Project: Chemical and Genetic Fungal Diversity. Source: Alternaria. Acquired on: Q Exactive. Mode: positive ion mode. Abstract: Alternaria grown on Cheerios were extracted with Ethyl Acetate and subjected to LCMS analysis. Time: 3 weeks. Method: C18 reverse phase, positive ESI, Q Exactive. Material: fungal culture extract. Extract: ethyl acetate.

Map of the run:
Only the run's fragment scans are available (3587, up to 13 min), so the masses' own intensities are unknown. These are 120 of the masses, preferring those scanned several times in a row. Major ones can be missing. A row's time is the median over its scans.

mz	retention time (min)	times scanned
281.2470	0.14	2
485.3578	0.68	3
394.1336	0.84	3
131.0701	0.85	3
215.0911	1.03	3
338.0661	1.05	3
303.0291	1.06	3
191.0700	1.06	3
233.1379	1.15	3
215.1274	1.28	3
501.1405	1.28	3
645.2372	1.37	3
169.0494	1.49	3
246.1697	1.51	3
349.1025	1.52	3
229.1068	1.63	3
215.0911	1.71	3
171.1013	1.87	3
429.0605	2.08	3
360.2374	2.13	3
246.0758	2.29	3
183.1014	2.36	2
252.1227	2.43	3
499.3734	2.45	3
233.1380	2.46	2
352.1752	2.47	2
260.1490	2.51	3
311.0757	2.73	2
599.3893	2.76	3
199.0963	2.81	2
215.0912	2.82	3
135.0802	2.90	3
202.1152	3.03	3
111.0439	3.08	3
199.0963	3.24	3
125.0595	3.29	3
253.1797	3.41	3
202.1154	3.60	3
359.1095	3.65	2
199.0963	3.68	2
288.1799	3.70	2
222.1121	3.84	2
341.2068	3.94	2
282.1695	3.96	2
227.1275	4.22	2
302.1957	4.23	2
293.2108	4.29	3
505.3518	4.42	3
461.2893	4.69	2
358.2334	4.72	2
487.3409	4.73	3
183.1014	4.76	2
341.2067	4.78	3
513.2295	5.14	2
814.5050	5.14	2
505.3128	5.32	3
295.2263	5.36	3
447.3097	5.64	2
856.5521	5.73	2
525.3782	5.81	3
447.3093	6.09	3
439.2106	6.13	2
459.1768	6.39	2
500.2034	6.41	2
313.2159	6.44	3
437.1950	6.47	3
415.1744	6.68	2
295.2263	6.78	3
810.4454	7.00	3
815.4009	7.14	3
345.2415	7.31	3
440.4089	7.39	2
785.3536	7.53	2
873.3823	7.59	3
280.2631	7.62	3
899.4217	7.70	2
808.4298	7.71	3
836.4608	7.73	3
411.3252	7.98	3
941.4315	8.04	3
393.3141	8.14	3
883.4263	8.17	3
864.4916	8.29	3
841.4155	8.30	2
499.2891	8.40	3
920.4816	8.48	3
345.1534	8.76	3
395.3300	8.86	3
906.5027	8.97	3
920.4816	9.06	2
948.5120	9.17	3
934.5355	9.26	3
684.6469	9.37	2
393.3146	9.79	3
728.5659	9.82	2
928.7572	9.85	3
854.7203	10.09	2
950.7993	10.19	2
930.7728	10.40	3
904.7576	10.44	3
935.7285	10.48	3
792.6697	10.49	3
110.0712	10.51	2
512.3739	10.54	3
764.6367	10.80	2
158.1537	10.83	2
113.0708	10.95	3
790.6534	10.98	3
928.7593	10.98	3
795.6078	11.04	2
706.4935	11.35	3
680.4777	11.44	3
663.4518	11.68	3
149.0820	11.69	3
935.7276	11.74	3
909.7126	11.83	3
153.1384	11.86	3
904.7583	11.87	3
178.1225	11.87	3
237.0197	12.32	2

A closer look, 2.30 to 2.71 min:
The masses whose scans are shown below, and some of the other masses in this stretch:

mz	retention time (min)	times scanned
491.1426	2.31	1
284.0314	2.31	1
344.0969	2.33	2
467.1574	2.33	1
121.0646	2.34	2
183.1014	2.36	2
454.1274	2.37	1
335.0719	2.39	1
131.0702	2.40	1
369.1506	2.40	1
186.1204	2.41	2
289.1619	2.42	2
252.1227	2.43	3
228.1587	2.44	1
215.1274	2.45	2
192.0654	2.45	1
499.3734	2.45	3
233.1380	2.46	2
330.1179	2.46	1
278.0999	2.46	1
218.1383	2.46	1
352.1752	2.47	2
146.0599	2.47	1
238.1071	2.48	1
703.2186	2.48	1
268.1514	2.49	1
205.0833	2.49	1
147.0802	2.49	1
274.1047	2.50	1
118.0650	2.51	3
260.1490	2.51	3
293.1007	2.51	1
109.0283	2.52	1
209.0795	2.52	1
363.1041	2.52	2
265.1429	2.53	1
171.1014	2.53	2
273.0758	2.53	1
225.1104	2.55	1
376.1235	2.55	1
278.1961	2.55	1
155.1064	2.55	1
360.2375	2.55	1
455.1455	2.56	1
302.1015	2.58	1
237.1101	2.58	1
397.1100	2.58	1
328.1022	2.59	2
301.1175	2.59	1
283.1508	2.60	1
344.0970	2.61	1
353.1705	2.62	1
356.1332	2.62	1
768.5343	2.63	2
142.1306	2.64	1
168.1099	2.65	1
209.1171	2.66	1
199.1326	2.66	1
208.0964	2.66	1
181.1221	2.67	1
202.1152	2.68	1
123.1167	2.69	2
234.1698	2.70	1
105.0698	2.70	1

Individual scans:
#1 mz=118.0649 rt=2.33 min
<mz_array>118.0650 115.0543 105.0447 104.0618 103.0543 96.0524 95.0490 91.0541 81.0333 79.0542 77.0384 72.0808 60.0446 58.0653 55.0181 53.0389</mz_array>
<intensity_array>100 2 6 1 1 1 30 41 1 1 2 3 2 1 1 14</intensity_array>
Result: The ion is C8H8N+.
Annotated peaks:
- 53.0389 = C4H5+
- 77.0384 = C6H5+
- 91.0541 = C7H7+
- 118.0650 = precursor

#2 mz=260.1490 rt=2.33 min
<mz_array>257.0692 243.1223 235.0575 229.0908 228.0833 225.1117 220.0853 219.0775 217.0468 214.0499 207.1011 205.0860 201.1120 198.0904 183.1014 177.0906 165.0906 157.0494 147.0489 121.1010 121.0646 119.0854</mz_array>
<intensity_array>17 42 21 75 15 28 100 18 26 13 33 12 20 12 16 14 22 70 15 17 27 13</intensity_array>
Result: C12H22NO5+; most likely C12H18O5 as [M+NH4]+. No structure assigned.

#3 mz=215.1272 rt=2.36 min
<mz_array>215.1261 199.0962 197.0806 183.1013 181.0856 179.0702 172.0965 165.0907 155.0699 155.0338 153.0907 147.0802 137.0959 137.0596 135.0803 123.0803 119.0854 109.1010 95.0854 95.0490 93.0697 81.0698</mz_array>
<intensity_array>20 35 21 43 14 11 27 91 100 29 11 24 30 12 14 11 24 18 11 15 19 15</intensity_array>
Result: C11H19O4+; most likely C11H18O4 as [M+H]+. No structure assigned.
Annotated peaks:
- 81.0698 = C6H9+
- 93.0697 = C7H9+
- 95.0490 = C6H7O+
- 95.0854 = C7H11+
- 109.1010 = C8H13+
- 119.0854 = C9H11+
- 123.0803 = C8H11O+
- 135.0803 = C9H11O+
- 137.0596 = C8H9O2+
- 137.0959 = C9H13O+
- 147.0802 = C10H11O+
- 153.0907 = C9H13O2+
- 155.0699 = C8H11O3+
- 165.0907 = C10H13O2+
- 181.0856 = C10H13O3+
- 183.1013 = C10H15O3+
- 199.0962 = C10H15O4+
- 215.1261 = precursor

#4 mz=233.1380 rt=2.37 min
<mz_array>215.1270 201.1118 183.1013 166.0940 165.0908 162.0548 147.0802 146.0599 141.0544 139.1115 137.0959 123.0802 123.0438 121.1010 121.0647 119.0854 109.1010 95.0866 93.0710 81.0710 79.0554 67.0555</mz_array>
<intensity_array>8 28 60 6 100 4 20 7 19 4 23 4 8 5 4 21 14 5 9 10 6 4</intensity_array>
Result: C11H21O5+; most likely C11H20O5 as [M+H]+. No structure assigned.
Annotated peaks:
- 109.1010 = C8H13+
- 119.0854 = C9H11+
- 123.0438 = C7H7O2+
- 123.0802 = C8H11O+
- 137.0959 = C9H13O+
- 147.0802 = C10H11O+
- 165.0908 = C10H13O2+
- 183.1013 = C10H15O3+
- 201.1118 = C10H17O4+
- 215.1270 = C11H19O4+

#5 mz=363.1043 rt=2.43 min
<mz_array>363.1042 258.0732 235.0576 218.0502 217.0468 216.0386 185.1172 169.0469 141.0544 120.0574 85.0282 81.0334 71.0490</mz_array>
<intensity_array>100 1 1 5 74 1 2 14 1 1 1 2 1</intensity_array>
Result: C16H20NaO8+; most likely C16H20O8 as [M+Na]+. No structure assigned.
Annotated peaks:
- 169.0469 = C6H10NaO4+
- 217.0468 = C10H10NaO4+
- 363.1042 = precursor

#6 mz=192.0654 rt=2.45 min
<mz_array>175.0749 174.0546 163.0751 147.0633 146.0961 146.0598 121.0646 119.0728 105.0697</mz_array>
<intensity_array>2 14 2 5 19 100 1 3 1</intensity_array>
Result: Likely (2-oxo-2,3-dihydro-1H-indol-3-yl)acetic acid, O=C(O)CC1C(O)=Nc2ccccc21 (C10H9NO3, [M+H]+). Likely class: Indoles and derivatives.
Annotated peaks:
- 146.0598 = C9H8NO+
- 174.0546 = C10H8NO2+
Candidates for C10H9NO3 [M+H]+, with the chance of each:
- (2-oxo-2,3-dihydro-1H-indol-3-yl)acetic acid, O=C(O)CC1C(O)=Nc2ccccc21 76%
- 4-hydroxy-1,2-dihydroquinoline-2-carboxylic acid, O=C(O)C1C=C(O)c2ccccc2N1 3%
- none of these 21%

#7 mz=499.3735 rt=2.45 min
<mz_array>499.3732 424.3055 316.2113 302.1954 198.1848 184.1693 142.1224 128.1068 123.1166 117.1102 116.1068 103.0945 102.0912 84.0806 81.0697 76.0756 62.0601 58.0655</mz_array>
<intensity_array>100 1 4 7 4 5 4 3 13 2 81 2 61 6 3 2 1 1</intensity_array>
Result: C27H51N2O6+; most likely C27H50N2O6 as [M+H]+. No structure assigned.
Annotated peaks:
- 84.0806 = C5H10N+
- 102.0912 = C5H12NO+
- 116.1068 = C6H14NO+
- 123.1166 = C9H15+
- 128.1068 = C7H14NO+
- 142.1224 = C8H16NO+
- 184.1693 = C11H22NO+
- 198.1848 = C12H24NO+
- 302.1954 = C15H28NO5+
- 316.2113 = C16H30NO5+
- 499.3732 = precursor

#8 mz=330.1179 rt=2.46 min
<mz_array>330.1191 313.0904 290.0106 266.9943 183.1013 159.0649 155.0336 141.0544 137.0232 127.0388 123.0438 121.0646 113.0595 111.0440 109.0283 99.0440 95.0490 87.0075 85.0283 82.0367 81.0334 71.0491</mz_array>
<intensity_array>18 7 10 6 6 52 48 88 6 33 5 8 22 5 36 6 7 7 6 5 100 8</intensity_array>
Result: The ion is C14H20NO8+.
Annotated peaks:
- 71.0491 = C4H7O+
- 81.0334 = C5H5O+
- 85.0283 = C4H5O2+
- 87.0075 = C3H3O3+
- 95.0490 = C6H7O+
- 99.0440 = C5H7O2+
- 109.0283 = C6H5O2+
- 111.0440 = C6H7O2+
- 113.0595 = C6H9O2+
- 121.0646 = C8H9O+
- 123.0438 = C7H7O2+
- 127.0388 = C6H7O3+
- 137.0232 = C7H5O3+
- 141.0544 = C7H9O3+
- 155.0336 = C7H7O4+
- 159.0649 = C7H11O4+
- 183.1013 = C10H15O3+
- 313.0904 = C14H17O8+
- 330.1191 = precursor

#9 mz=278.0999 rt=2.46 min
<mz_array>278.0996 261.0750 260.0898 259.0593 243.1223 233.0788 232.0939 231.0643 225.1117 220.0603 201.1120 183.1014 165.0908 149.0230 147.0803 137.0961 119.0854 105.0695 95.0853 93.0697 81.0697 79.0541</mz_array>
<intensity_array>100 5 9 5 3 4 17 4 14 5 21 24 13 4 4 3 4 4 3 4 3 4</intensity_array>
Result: Best ion formula, uncertain: C12H17NNaO5+.
Annotated peaks:
- 79.0541 = C6H7+
- 81.0697 = C6H9+
- 93.0697 = C7H9+
- 95.0853 = C7H11+
- 105.0695 = C8H9+
- 119.0854 = C9H11+
- 137.0961 = C9H13O+
- 147.0803 = C10H11O+
- 149.0230 = C8H5O3+
- 165.0908 = C10H13O2+
- 183.1014 = C10H15O3+
- 201.1120 = C10H17O4+
- 225.1117 = C12H17O4+
- 232.0939 = C11H15NNaO3+
- 233.0788 = C11H14NaO4+
- 260.0898 = C12H15NNaO4+
- 278.0996 = precursor

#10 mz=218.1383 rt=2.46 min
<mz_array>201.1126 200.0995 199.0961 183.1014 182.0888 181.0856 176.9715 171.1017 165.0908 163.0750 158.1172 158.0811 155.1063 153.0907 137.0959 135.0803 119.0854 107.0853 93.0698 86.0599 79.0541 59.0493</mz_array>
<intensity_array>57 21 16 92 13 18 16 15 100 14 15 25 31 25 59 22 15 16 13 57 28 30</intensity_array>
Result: The ion is C10H20NO4+.
Annotated peaks:
- 59.0493 = C3H7O+
- 79.0541 = C6H7+
- 93.0698 = C7H9+
- 107.0853 = C8H11+
- 119.0854 = C9H11+
- 135.0803 = C9H11O+
- 137.0959 = C9H13O+
- 153.0907 = C9H13O2+
- 155.1063 = C9H15O2+
- 158.0811 = C7H12NO3+
- 158.1172 = C8H16NO2+
- 165.0908 = C10H13O2+
- 171.1017 = C9H15O3+
- 183.1014 = C10H15O3+
- 201.1126 = C10H17O4+

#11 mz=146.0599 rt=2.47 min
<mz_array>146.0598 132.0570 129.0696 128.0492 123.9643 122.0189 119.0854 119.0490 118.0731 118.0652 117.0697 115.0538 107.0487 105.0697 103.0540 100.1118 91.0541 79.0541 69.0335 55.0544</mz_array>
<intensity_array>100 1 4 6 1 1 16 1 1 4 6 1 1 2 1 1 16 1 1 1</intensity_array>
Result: The ion is C9H8NO+. This scan alone may not settle the call.

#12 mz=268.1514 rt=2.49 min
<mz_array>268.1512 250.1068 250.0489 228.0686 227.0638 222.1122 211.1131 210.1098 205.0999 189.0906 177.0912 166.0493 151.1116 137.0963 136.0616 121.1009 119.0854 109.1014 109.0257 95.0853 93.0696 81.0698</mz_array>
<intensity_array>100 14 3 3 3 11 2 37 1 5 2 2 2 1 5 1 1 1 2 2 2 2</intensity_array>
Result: C12H23NNaO4+; most likely C12H23NO4 as [M+Na]+. No structure assigned. This ion alone may not settle the call.
Annotated peaks:
- 81.0698 = C6H9+
- 93.0696 = C7H9+
- 95.0853 = C7H11+
- 109.0257 = C4H6NaO2+
- 151.1116 = C10H15O+
- 177.0912 = C11H13O2+
- 210.1098 = C9H17NNaO3+
- 268.1512 = precursor

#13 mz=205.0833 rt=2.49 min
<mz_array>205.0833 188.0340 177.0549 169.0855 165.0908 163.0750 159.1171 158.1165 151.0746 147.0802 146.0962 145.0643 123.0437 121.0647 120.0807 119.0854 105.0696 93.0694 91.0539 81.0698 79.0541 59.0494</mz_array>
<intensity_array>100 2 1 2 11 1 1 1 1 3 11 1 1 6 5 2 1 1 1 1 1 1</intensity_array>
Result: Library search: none. No formula scored well. By mass alone: 165.0908 C10H13O2+, 123.0437 C7H7O2+, 121.0647 C8H9O+, 119.0854 C9H11+, 105.0696 C8H9+, 93.0694 C7H9+, 91.0539 C7H7+, 81.0698 C6H9+, 79.0541 C6H7+, 59.0494 C3H7O+.

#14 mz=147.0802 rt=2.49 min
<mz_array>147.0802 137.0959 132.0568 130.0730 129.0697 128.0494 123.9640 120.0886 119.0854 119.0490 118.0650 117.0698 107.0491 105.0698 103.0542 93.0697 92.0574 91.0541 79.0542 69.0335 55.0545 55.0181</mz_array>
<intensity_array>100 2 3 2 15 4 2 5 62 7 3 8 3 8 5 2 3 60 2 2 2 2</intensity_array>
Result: The ion is C10H11O+.
Annotated peaks:
- 91.0541 = C7H7+
- 103.0542 = C8H7+
- 105.0698 = C8H9+
- 107.0491 = C7H7O+
- 117.0698 = C9H9+
- 119.0490 = C8H7O+
- 119.0854 = C9H11+
- 129.0697 = C10H9+
- 147.0802 = precursor

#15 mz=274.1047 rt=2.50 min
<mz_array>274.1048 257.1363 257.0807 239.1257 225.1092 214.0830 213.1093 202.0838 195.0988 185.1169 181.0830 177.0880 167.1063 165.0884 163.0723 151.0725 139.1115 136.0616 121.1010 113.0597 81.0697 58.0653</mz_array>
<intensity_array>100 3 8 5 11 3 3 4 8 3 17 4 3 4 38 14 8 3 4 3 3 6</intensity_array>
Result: C13H17NNaO4+; most likely C13H17NO4 as [M+Na]+. No structure assigned.
Annotated peaks:
- 58.0653 = C3H8N+
- 81.0697 = C6H9+
- 113.0597 = C6H9O2+
- 139.1115 = C9H15O+
- 151.0725 = C7H12NaO2+
- 163.0723 = C8H12NaO2+
- 165.0884 = C8H14NaO2+
- 167.1063 = C10H15O2+
- 177.0880 = C9H14NaO2+
- 181.0830 = C8H14NaO3+
- 202.0838 = C10H13NNaO2+
- 214.0830 = C11H13NNaO2+
- 274.1048 = precursor

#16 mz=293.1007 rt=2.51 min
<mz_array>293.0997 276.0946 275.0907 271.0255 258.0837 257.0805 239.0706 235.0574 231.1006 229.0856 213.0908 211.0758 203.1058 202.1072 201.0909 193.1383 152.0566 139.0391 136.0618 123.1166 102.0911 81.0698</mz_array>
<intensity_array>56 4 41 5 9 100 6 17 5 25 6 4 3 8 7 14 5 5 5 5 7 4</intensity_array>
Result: [M+H]+ of C15H16O6. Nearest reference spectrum Altenuene, COc1cc(O)c2c(c1)C1=CC(O)C(O)CC1(C)OC2=O; the fit is partial, so an isomer is as likely. Class: Benzopyrans.
Annotated peaks:
- 203.1058 = C13H15O2+
- 213.0908 = C14H13O2+
- 229.0856 = C14H13O3+
- 231.1006 = C14H15O3+
- 239.0706 = C15H11O3+
- 257.0805 = C15H13O4+
- 275.0907 = C15H15O5+
- 293.0997 = precursor

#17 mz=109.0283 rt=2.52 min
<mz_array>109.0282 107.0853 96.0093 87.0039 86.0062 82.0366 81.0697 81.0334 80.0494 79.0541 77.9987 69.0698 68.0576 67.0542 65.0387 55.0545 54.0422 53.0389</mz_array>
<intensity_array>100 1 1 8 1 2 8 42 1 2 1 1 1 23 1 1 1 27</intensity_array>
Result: [M+H-H2O]+ of C6H6O3; a weak lead is 5-Hydroxymethyl-2-furancarboxaldehyde, O=Cc1ccc(CO)o1 or something close to it.
Annotated peaks:
- 53.0389 = C4H5+
- 81.0334 = C5H5O+
- 109.0282 = precursor
Candidates, with the chance of each:
- 5-Hydroxymethyl-2-furancarboxaldehyde, O=Cc1ccc(CO)o1 as [M+H-H2O]+ 27%
- 1,4-benzoquinone, O=C1C=CC(=O)C=C1 as [M+H]+ 4%
- none of these 69%

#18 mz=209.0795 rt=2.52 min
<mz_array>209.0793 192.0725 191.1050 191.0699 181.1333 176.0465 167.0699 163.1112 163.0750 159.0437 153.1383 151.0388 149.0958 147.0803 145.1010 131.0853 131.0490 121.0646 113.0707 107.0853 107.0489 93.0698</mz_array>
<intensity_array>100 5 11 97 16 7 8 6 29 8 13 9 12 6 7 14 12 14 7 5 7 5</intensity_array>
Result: C11H13O4+; most likely C11H12O4 as [M+H]+. No structure assigned.
Annotated peaks:
- 93.0698 = C7H9+
- 107.0489 = C7H7O+
- 107.0853 = C8H11+
- 121.0646 = C8H9O+
- 131.0490 = C9H7O+
- 131.0853 = C10H11+
- 147.0803 = C10H11O+
- 151.0388 = C8H7O3+
- 159.0437 = C10H7O2+
- 163.0750 = C10H11O2+
- 167.0699 = C9H11O3+
- 191.0699 = C11H11O3+
- 209.0793 = precursor

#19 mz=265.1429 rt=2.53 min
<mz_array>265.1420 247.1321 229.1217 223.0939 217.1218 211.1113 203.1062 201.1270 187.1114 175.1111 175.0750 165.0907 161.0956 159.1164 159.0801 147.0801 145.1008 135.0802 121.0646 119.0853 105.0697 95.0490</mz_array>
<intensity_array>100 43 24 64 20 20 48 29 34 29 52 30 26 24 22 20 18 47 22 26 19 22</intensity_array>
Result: C15H21O4+; most likely C15H20O4 as [M+H]+. No structure assigned.
Annotated peaks:
- 95.0490 = C6H7O+
- 105.0697 = C8H9+
- 119.0853 = C9H11+
- 121.0646 = C8H9O+
- 135.0802 = C9H11O+
- 145.1008 = C11H13+
- 147.0801 = C10H11O+
- 159.0801 = C11H11O+
- 159.1164 = C12H15+
- 161.0956 = C11H13O+
- 165.0907 = C10H13O2+
- 175.0750 = C11H11O2+
- 175.1111 = C12H15O+
- 187.1114 = C13H15O+
- 201.1270 = C14H17O+
- 203.1062 = C13H15O2+
- 211.1113 = C15H15O+
- 217.1218 = C14H17O2+
- 229.1217 = C15H17O2+
- 247.1321 = C15H19O3+
- 265.1420 = precursor

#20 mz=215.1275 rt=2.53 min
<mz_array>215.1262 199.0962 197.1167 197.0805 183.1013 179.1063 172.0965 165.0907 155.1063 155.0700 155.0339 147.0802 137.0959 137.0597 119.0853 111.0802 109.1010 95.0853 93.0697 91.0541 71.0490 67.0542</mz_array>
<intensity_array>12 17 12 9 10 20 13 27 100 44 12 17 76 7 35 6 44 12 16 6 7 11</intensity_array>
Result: Comes out with scan 4, and the two masses fit one molecule, C11H20O5, as [M+H]+ there and [M+H-H2O]+ here. The ion is then C11H19O4+.
Annotated peaks:
- 67.0542 = C5H7+
- 71.0490 = C4H7O+
- 91.0541 = C7H7+
- 93.0697 = C7H9+
- 95.0853 = C7H11+
- 109.1010 = C8H13+
- 111.0802 = C7H11O+
- 119.0853 = C9H11+
- 137.0597 = C8H9O2+
- 137.0959 = C9H13O+
- 147.0802 = C10H11O+
- 155.0700 = C8H11O3+
- 155.1063 = C9H15O2+
- 165.0907 = C10H13O2+
- 179.1063 = C11H15O2+
- 183.1013 = C10H15O3+
- 197.1167 = C11H17O3+
- 199.0962 = C10H15O4+
- 215.1262 = precursor

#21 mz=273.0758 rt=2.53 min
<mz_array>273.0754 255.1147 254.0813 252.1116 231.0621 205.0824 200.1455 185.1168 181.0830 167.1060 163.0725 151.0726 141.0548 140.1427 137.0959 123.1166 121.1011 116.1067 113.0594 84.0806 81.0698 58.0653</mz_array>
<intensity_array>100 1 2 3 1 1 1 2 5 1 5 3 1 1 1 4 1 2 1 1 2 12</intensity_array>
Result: Best ion formula, uncertain: C15H13O5+. This scan alone may not settle the call.

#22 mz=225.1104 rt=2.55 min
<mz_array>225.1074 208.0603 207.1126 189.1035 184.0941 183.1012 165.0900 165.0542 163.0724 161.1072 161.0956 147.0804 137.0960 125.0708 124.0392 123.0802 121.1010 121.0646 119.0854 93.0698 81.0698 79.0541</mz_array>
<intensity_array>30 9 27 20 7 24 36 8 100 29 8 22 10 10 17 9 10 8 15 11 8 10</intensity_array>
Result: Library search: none. No formula scored well. Neutral losses: C2H4O2 to 165.0900. By mass alone: 161.1072 C10H13N2+, 161.0956 C11H13O+, 137.0960 C9H13O+, 123.0802 C8H11O+, 121.0646 C8H9O+, 119.0854 C9H11+, 93.0698 C7H9+, 81.0698 C6H9+, 79.0541 C6H7+.

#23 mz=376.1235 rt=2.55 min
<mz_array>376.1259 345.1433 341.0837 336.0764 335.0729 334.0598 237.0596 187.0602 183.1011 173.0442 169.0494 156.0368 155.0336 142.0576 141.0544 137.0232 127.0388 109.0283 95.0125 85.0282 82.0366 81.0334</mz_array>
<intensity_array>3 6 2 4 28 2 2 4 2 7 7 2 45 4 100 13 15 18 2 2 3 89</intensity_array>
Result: C15H22NO10+; most likely C15H18O10 as [M+NH4]+. No structure assigned.
Annotated peaks:
- 81.0334 = C5H5O+
- 109.0283 = C6H5O2+
- 127.0388 = C6H7O3+
- 137.0232 = C7H5O3+
- 141.0544 = C7H9O3+
- 155.0336 = C7H7O4+
- 169.0494 = C8H9O4+
- 173.0442 = C7H9O5+
- 187.0602 = C8H11O5+
- 376.1259 = precursor

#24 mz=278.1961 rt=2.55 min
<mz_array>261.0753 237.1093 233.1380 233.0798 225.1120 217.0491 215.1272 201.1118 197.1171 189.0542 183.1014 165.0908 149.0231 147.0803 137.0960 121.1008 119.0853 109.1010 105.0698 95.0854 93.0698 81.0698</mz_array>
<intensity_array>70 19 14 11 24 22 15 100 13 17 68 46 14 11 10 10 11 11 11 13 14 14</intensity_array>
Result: The ion is C13H28NO5+. This ion alone may not settle the call.
Annotated peaks:
- 81.0698 = C6H9+
- 93.0698 = C7H9+
- 95.0854 = C7H11+
- 105.0698 = C8H9+
- 109.1010 = C8H13+
- 119.0853 = C9H11+
- 137.0960 = C9H13O+
- 147.0803 = C10H11O+
- 165.0908 = C10H13O2+
- 183.1014 = C10H15O3+
- 197.1171 = C11H17O3+
- 201.1118 = C10H17O4+
- 215.1272 = C11H19O4+
- 233.1380 = C11H21O5+

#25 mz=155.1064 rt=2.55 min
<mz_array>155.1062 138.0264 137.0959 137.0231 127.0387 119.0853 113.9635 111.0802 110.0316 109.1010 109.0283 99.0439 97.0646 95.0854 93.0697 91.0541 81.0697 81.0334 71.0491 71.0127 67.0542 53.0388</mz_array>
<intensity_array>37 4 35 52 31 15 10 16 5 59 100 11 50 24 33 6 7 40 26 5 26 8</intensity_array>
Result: C9H15O2+; most likely C9H14O2 as [M+H]+. No structure assigned.
Annotated peaks:
- 53.0388 = C4H5+
- 67.0542 = C5H7+
- 71.0127 = C3H3O2+
- 71.0491 = C4H7O+
- 81.0334 = C5H5O+
- 81.0697 = C6H9+
- 91.0541 = C7H7+
- 93.0697 = C7H9+
- 95.0854 = C7H11+
- 97.0646 = C6H9O+
- 99.0439 = C5H7O2+
- 109.1010 = C8H13+
- 111.0802 = C7H11O+
- 119.0853 = C9H11+
- 137.0959 = C9H13O+
- 155.1062 = precursor

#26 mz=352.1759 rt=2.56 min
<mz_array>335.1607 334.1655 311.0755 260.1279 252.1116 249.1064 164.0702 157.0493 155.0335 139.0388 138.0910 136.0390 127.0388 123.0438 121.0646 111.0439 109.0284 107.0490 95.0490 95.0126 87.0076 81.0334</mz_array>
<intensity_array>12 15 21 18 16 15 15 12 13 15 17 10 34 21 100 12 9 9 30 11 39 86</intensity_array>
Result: C18H26NO6+; most likely C18H25NO6 as [M+H]+. No structure assigned. Likely class: Phenols.
Annotated peaks:
- 81.0334 = C5H5O+
- 87.0076 = C3H3O3+
- 95.0126 = C5H3O2+
- 95.0490 = C6H7O+
- 107.0490 = C7H7O+
- 109.0284 = C6H5O2+
- 111.0439 = C6H7O2+
- 121.0646 = C8H9O+
- 123.0438 = C7H7O2+
- 127.0388 = C6H7O3+
- 136.0390 = C7H6NO2+
- 138.0910 = C8H12NO+
- 139.0388 = C7H7O3+
- 155.0335 = C7H7O4+
- 157.0493 = C7H9O4+
- 164.0702 = C9H10NO2+
- 260.1279 = C15H18NO3+
- 334.1655 = C18H24NO5+
Candidates for C18H25NO6 [M+H]+, with the chance of each:
- CC(O)C(O)C(O)C(O)C=CC=CC(=O)NCCc1ccc(O)cc1 (in silico) 21%
- none of these 79%

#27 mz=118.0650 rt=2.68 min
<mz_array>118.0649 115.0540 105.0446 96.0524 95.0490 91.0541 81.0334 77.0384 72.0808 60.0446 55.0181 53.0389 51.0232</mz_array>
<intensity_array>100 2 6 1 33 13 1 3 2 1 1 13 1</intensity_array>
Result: Best ion formula, uncertain: C8H8N+.

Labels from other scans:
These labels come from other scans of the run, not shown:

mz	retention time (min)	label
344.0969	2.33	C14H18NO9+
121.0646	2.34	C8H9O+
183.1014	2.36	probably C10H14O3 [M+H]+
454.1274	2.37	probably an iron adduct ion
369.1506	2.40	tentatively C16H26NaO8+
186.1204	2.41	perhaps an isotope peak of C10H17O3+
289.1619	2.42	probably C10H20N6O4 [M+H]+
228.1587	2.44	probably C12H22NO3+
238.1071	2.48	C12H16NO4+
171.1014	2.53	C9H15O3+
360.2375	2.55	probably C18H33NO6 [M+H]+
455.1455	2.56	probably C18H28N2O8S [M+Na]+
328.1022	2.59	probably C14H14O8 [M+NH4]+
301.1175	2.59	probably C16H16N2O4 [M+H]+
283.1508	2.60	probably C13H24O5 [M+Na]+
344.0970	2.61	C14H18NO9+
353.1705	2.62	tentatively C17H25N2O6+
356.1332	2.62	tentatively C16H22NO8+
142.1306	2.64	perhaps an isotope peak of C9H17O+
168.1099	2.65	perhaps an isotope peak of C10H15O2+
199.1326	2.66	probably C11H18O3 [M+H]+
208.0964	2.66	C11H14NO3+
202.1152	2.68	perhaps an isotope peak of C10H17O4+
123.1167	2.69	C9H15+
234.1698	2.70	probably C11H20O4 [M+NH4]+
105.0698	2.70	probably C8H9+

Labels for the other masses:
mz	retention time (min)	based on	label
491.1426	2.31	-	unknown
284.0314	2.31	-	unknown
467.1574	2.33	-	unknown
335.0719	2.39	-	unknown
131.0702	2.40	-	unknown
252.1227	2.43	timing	probably [M+H]+ of the molecule that gives 274.1047 (C13H17NO4)
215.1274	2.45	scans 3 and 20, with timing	probably [M+H-H2O]+ of the molecule that gives 233.1380 (C11H20O5)
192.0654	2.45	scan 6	likely (2-oxo-2,3-dihydro-1H-indol-3-yl)acetic acid, C10H9NO3 [M+H]+
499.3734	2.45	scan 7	probably C27H50N2O6 [M+H]+
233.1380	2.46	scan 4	probably C11H20O5 [M+H]+
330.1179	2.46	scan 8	C14H20NO8+
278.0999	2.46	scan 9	tentatively C12H17NNaO5+
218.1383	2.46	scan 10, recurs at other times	C10H20NO4+ (perhaps background, or a peak's tail)
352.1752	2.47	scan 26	probably C18H25NO6 [M+H]+
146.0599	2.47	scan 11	probably C9H8NO+
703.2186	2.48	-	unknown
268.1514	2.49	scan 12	probably C12H23NO4 [M+Na]+
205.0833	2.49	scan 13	unknown
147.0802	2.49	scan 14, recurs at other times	C10H11O+ (perhaps background, or a peak's tail)
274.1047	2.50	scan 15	probably C13H17NO4 [M+Na]+
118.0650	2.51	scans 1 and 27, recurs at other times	C8H8N+ (perhaps background, or a peak's tail)
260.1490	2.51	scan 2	probably C12H18O5 [M+NH4]+
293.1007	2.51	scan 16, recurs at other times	tentatively Altenuene or an isomer, C15H16O6 [M+H]+ (perhaps background, or a peak's tail)
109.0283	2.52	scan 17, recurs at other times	tentatively 5-Hydroxymethyl-2-furancarboxaldehyde or an isomer, C6H6O3 [M+H-H2O]+ (perhaps background, or a peak's tail)
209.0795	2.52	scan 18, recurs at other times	probably C11H12O4 [M+H]+ (perhaps background, or a peak's tail)
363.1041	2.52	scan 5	probably C16H20O8 [M+Na]+
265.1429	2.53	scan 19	probably C15H20O4 [M+H]+
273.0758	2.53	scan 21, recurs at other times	tentatively C15H13O5+ (perhaps background, or a peak's tail)
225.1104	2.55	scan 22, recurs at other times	unknown (perhaps background, or a peak's tail)
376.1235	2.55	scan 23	probably C15H18O10 [M+NH4]+
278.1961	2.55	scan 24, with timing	probably [M+NH4]+ of the molecule that gives 283.1508 (C13H24O5)
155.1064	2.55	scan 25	probably C9H14O2 [M+H]+
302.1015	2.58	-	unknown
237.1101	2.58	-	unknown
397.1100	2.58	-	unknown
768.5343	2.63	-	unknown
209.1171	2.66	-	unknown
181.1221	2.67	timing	probably [M+H-H2O]+ of the molecule that gives 199.1326 (C11H18O3)

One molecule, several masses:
- At 2.46 min, 2 masses probably come from one molecule, C11H20O5: 233.1380 [M+H]+ and 215.1274 [M+H-H2O]+.
- At 2.50 min, 2 masses probably come from one molecule, C13H17NO4: 274.1047 [M+Na]+ and 252.1227 [M+H]+.
- At 2.60 min, 2 masses probably come from one molecule, C13H24O5: 283.1508 [M+Na]+ and 278.1961 [M+NH4]+.
- At 2.66 min, 2 masses probably come from one molecule, C11H18O3: 199.1326 [M+H]+ and 181.1221 [M+H-H2O]+.